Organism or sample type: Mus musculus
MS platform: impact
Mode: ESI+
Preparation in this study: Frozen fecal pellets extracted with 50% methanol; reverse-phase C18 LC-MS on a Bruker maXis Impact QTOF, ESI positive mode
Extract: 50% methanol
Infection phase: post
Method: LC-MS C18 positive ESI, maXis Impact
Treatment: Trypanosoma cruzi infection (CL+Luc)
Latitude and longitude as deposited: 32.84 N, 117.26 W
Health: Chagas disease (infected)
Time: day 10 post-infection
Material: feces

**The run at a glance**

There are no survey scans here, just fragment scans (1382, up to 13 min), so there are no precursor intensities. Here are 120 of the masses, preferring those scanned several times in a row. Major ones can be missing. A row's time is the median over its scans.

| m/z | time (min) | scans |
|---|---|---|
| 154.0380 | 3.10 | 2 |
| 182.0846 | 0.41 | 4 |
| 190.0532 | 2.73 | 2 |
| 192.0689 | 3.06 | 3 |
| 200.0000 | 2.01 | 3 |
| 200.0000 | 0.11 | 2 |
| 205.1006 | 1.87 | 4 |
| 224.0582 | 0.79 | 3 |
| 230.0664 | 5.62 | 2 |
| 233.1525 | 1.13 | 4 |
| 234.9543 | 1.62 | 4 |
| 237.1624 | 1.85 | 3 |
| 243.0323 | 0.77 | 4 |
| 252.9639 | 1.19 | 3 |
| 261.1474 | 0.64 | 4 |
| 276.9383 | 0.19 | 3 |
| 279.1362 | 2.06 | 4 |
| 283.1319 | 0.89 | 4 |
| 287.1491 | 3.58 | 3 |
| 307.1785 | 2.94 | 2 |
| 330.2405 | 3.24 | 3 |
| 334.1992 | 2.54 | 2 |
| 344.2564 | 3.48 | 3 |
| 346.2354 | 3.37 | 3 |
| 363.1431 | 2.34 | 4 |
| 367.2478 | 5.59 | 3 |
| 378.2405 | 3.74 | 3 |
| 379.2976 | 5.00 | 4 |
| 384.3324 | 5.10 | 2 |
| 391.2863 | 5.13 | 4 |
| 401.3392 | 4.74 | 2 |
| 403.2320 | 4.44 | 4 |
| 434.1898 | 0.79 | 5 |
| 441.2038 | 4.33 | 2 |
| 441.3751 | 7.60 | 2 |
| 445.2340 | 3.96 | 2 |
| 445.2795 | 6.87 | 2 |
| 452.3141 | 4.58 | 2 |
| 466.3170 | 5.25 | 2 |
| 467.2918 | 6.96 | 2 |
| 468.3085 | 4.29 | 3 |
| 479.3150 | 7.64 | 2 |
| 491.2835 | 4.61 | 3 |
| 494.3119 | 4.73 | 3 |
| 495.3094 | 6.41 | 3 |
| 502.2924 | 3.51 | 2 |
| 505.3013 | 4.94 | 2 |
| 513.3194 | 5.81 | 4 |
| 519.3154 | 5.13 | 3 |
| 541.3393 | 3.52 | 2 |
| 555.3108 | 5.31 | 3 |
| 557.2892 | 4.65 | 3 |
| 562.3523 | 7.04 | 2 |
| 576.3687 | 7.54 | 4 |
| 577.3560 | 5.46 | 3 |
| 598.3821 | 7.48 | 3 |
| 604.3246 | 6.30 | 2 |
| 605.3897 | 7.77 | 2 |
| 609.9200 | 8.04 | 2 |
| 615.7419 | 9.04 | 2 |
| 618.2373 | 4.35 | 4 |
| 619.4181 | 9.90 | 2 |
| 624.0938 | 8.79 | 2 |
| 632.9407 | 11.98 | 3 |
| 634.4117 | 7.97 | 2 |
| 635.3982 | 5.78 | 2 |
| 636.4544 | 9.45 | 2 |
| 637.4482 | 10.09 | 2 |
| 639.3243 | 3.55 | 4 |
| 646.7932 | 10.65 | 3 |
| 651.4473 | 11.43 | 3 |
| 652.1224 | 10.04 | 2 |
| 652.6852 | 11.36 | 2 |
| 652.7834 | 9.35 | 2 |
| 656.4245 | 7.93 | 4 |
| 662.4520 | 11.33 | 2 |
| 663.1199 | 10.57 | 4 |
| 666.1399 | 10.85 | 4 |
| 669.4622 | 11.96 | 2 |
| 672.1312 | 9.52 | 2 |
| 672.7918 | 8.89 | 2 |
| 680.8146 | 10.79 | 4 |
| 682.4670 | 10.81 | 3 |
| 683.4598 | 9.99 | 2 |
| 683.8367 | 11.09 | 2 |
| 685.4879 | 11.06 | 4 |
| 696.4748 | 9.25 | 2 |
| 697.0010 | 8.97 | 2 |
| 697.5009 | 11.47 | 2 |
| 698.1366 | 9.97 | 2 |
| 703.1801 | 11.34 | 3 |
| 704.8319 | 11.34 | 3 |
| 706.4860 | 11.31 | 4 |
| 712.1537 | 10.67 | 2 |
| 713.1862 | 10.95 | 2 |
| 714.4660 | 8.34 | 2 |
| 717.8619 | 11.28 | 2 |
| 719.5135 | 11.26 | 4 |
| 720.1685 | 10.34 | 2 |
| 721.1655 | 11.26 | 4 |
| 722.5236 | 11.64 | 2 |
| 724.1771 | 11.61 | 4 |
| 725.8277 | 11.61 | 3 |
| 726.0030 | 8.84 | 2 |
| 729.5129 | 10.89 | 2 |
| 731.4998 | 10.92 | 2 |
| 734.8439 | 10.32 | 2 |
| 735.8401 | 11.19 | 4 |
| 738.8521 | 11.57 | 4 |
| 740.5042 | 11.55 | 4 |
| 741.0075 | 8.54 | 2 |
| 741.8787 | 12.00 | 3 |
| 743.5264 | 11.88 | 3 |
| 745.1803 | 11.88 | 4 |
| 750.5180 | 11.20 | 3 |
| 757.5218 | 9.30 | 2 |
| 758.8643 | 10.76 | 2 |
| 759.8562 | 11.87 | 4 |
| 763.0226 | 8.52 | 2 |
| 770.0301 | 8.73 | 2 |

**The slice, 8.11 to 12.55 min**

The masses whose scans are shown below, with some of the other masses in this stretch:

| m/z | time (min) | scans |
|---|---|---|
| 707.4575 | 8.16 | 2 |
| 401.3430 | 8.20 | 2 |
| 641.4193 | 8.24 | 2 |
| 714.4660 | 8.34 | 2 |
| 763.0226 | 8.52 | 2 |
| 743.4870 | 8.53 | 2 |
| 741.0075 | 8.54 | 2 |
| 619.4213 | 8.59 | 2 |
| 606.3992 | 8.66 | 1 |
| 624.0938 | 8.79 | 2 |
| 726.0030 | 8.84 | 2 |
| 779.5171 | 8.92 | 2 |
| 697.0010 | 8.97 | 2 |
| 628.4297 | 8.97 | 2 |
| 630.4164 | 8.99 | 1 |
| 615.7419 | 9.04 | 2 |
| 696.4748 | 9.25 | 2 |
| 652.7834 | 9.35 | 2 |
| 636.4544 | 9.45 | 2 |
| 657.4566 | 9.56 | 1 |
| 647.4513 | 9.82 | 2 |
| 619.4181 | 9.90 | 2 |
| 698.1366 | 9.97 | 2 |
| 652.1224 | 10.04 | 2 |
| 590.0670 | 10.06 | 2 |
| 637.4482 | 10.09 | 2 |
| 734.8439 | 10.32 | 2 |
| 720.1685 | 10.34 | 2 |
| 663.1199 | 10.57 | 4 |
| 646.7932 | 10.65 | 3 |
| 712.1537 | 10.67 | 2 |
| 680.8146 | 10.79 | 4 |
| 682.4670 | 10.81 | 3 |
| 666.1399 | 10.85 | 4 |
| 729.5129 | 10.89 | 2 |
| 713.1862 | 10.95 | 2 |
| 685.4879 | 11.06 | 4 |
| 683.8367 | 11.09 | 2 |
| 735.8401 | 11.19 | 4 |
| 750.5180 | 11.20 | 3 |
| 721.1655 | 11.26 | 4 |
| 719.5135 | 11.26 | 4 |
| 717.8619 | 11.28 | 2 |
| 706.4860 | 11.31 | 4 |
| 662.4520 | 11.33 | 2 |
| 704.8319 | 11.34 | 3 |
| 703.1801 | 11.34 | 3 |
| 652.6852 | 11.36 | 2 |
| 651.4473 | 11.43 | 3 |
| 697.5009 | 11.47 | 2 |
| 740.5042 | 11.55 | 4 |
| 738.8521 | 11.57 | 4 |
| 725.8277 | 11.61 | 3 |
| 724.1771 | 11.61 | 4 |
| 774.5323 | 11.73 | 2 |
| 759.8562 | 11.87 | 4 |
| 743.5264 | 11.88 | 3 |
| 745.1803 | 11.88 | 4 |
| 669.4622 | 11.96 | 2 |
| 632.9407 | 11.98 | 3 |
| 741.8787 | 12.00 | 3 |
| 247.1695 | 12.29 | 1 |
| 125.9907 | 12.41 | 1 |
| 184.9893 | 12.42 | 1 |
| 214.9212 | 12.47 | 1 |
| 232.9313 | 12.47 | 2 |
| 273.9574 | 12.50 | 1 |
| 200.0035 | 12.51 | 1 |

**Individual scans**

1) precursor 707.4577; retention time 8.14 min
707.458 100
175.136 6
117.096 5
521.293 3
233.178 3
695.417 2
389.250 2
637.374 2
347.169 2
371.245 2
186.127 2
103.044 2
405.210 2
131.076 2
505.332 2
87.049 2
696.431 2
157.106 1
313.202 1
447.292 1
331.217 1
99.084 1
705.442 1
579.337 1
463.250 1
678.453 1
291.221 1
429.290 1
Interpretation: Ion formula probably C34H68NaO13+. This scan alone may not settle the call.

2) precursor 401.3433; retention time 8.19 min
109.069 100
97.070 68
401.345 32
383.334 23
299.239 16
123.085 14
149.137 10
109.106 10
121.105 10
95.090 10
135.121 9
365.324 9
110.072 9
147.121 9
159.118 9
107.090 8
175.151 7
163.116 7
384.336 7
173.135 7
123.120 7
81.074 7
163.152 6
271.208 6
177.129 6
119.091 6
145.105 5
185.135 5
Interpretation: Likely formula C27H44O2 ([M+H]+, ion C27H45O2+). Some main peaks are unassigned, so the spectrum may be mixed.

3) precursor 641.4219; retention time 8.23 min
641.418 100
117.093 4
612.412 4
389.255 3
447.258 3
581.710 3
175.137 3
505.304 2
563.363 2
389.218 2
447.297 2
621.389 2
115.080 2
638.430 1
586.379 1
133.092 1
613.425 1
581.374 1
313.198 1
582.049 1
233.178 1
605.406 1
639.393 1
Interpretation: Precursor loses CO to 613.425. No formula scored well. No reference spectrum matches.

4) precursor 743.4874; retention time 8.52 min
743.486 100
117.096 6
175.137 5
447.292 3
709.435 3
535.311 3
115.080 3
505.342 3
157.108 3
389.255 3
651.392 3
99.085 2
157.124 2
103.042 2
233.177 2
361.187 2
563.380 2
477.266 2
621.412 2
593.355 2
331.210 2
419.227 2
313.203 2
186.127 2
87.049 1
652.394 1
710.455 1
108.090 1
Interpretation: No formula scored well. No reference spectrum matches.

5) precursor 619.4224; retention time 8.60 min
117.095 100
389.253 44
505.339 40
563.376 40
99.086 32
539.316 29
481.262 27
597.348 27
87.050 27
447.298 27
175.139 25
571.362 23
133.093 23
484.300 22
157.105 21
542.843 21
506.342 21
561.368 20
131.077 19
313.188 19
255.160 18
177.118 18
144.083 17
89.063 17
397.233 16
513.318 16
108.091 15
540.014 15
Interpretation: Ion formula probably C36H59O8+. Some main peaks are unassigned, so the spectrum may be mixed.

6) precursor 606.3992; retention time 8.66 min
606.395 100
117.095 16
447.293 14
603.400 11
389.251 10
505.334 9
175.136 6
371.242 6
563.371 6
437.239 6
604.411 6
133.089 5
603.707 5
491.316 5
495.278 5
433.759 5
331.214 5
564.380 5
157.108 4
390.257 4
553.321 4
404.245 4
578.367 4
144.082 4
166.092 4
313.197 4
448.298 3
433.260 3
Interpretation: Precursor loses C2H4 to 578.367. No formula scored well. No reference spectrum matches.

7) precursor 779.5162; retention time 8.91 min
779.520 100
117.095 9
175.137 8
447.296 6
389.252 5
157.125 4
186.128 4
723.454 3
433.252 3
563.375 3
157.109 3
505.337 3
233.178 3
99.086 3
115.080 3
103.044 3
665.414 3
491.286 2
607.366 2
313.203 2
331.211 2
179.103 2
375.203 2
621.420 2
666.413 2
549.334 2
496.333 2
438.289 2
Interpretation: Precursor loses C4H8 to 723.454. No formula scored well. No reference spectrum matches.

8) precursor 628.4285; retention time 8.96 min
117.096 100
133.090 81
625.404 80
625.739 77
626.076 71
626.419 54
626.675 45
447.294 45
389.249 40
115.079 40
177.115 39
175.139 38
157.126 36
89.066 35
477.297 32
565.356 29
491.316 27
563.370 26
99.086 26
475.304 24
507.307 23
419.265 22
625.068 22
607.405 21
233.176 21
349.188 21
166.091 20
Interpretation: Likely siloxane background ion. This scan alone may not settle the call. (p = 0.93)

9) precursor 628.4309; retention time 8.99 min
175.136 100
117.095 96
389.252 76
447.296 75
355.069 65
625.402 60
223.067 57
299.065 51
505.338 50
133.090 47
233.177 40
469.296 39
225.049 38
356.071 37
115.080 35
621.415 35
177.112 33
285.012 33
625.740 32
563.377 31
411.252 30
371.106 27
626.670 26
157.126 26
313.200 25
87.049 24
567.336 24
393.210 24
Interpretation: Likely siloxane background ion. This scan alone may not settle the call. (p = 0.93)

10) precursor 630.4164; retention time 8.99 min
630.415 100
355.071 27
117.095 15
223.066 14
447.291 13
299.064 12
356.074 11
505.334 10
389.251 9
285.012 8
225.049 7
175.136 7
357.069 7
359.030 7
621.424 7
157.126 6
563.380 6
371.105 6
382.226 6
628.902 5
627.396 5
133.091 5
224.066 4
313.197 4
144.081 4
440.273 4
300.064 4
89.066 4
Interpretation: Likely siloxane background ion. (p = 0.95)

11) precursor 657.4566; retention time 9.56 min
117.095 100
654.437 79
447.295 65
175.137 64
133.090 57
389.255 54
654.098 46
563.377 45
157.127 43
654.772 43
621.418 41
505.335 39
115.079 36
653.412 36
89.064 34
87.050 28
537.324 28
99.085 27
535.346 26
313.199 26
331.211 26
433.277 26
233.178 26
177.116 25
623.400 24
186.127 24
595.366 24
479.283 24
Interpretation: Ion formula probably C34H66NaO10+. The call may need more than this one scan. Some main peaks are unassigned, so the spectrum may be mixed.

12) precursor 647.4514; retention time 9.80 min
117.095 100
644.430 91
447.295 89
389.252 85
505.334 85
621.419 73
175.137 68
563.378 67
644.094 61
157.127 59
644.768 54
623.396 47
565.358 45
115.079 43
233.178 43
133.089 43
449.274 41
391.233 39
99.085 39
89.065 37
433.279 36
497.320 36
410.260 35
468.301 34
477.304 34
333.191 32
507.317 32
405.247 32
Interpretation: Ion formula probably C36H64NaO8+. The call may need more than this one scan. Some main peaks are unassigned, so the spectrum may be mixed.

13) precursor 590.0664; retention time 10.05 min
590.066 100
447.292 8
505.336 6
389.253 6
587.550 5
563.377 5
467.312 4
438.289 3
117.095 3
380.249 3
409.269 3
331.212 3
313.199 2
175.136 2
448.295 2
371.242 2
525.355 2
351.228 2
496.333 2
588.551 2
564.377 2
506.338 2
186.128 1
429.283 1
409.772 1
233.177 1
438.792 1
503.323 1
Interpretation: Likely inorganic or metal-containing ion. This scan alone may not settle the call. (p = 0.77)

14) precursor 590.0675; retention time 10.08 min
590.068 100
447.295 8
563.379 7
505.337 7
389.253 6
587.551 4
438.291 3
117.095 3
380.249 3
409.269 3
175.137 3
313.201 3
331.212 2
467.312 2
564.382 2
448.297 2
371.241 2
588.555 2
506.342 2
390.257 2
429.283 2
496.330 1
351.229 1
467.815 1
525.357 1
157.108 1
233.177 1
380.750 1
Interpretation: Likely inorganic or metal-containing ion. This scan alone may not settle the call. (p = 0.78)

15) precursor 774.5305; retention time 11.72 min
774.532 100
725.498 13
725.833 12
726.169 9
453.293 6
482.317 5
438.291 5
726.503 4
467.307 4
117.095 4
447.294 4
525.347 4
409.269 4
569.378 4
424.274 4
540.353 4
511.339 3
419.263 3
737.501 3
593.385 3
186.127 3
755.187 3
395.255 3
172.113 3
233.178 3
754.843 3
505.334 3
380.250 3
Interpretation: No formula scored well. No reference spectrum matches.

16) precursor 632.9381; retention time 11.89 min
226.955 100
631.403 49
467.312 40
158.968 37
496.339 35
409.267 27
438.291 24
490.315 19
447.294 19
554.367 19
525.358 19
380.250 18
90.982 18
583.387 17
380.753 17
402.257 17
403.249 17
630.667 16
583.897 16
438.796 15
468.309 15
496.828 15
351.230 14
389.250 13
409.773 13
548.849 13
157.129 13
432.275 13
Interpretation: Likely inorganic or metal-containing ion. This scan alone may not settle the call. (p = 0.77)

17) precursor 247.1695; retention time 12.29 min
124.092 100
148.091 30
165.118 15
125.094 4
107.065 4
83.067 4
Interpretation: Ion formula probably C12H19N6+. This scan alone may not settle the call. Some main peaks are unassigned, so the spectrum may be mixed.

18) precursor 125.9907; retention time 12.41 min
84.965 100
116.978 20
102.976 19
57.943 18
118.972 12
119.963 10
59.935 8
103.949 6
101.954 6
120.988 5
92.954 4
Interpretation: Likely inorganic or metal-containing ion. (p = 0.80)

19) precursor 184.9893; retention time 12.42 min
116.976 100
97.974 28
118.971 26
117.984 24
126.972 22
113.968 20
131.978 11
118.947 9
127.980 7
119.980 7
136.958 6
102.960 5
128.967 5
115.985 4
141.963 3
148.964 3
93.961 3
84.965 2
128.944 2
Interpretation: Likely inorganic or metal-containing ion. (p = 0.80)

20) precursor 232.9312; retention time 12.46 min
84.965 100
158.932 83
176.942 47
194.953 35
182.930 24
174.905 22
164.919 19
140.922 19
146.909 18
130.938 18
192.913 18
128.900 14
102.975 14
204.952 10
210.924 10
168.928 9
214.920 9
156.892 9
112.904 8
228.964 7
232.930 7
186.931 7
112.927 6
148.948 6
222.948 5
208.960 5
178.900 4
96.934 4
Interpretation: Likely inorganic or metal-containing ion. (p = 0.80)

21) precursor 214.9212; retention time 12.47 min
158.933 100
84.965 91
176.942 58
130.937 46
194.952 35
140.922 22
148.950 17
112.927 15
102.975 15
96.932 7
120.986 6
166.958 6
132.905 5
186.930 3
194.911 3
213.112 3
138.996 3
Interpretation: Likely inorganic or metal-containing ion. (p = 0.80)

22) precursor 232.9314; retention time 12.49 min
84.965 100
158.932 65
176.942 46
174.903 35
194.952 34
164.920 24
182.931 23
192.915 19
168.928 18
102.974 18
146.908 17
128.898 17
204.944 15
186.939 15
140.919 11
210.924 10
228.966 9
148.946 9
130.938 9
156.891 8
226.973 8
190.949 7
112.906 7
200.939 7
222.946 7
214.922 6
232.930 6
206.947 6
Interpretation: Likely inorganic or metal-containing ion. (p = 0.80)

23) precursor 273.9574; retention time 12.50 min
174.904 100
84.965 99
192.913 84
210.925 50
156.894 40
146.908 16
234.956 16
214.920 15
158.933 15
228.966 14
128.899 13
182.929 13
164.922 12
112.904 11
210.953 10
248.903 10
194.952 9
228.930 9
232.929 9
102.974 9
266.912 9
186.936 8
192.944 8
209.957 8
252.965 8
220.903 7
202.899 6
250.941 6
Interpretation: Likely inorganic or metal-containing ion. (p = 0.80)

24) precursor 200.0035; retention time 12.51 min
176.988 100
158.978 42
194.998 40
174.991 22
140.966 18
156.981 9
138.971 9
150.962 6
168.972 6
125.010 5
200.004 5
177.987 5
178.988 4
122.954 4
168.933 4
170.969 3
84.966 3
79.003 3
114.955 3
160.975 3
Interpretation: Likely inorganic or metal-containing ion. (p = 0.80)

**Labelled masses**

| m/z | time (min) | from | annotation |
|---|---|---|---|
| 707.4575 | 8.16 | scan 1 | tentatively C34H68NaO13+, in a PEG-type series, so probably a contaminant |
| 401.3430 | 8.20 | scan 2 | probably C27H44O2 [M+H]+ (the spectrum may be mixed) |
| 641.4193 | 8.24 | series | likely a PEG-type polymer or detergent, one of a series with steps of C2H4O |
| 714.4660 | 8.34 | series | likely a PEG-type polymer or detergent, one of a series with steps of C2H4O |
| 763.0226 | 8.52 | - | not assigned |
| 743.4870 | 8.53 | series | likely a PEG-type polymer or detergent, one of a series with steps of C2H4O |
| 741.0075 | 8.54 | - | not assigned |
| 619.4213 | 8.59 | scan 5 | tentatively C36H59O8+ (the spectrum may be mixed) |
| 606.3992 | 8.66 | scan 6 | not assigned |
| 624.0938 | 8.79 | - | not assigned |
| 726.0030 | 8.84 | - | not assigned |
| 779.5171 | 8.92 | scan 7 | not assigned |
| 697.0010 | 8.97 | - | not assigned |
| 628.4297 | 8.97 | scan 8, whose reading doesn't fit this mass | not assigned |
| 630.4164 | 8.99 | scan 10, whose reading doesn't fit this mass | not assigned |
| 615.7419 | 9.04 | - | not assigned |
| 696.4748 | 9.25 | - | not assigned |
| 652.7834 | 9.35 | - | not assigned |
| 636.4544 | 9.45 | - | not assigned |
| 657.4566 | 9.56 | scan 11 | tentatively C34H66NaO10+ (the spectrum may be mixed), in a PEG-type series, so probably a contaminant |
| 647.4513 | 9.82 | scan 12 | tentatively C36H64NaO8+ (the spectrum may be mixed), in a PEG-type series, so probably a contaminant |
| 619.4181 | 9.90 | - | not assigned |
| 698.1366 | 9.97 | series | likely a PEG-type polymer or detergent, one of a series with steps of C2H4O |
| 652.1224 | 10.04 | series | likely a PEG-type polymer or detergent, one of a series with steps of C2H4O |
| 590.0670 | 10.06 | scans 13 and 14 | probably an inorganic or metal-containing ion |
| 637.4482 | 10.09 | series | likely a PEG-type polymer or detergent, one of a series with steps of C2H4O |
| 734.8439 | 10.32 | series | likely a PEG-type polymer or detergent, one of a series with steps of C2H4O |
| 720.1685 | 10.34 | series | likely a PEG-type polymer or detergent, one of a series with steps of C2H4O |
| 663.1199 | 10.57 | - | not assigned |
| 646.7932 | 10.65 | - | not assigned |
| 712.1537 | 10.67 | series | likely a PEG-type polymer or detergent, one of a series with steps of C2H4O |
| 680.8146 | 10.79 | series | likely a PEG-type polymer or detergent, one of a series with steps of C2H4O |
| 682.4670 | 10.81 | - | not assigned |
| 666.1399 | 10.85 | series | likely a PEG-type polymer or detergent, one of a series with steps of C2H4O |
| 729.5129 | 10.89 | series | likely a PEG-type polymer or detergent, one of a series with steps of C2H4O |
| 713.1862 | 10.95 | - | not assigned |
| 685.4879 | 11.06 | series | likely a PEG-type polymer or detergent, one of a series with steps of C2H4O |
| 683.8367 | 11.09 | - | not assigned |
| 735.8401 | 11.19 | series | likely a PEG-type polymer or detergent, one of a series with steps of C2H4O |
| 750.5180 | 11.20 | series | likely a PEG-type polymer or detergent, one of a series with steps of C2H4O |
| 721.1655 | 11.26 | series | likely a PEG-type polymer or detergent, one of a series with steps of C2H4O |
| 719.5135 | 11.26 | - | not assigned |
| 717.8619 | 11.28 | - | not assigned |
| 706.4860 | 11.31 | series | likely a PEG-type polymer or detergent, one of a series with steps of C2H4O |
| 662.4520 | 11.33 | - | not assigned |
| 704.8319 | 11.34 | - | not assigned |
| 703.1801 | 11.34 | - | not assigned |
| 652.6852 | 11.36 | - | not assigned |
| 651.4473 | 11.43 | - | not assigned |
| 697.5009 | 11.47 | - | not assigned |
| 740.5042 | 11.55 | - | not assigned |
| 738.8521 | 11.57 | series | likely a PEG-type polymer or detergent, one of a series with steps of C2H4O |
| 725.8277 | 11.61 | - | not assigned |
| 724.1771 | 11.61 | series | likely a PEG-type polymer or detergent, one of a series with steps of C2H4O |
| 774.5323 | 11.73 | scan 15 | not assigned |
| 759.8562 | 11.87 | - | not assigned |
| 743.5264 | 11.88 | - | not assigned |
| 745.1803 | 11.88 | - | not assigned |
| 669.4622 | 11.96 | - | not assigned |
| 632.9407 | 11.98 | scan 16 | probably an inorganic or metal-containing ion |
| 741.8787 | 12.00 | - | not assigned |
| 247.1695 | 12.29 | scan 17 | tentatively C12H19N6+ (the spectrum may be mixed) |
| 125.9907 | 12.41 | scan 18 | probably an inorganic or metal-containing ion |
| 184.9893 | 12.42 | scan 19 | probably an inorganic or metal-containing ion |
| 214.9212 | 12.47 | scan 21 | probably an inorganic or metal-containing ion |
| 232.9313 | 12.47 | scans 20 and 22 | probably an inorganic or metal-containing ion |
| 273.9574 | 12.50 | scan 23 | probably an inorganic or metal-containing ion |
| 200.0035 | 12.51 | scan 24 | probably an inorganic or metal-containing ion |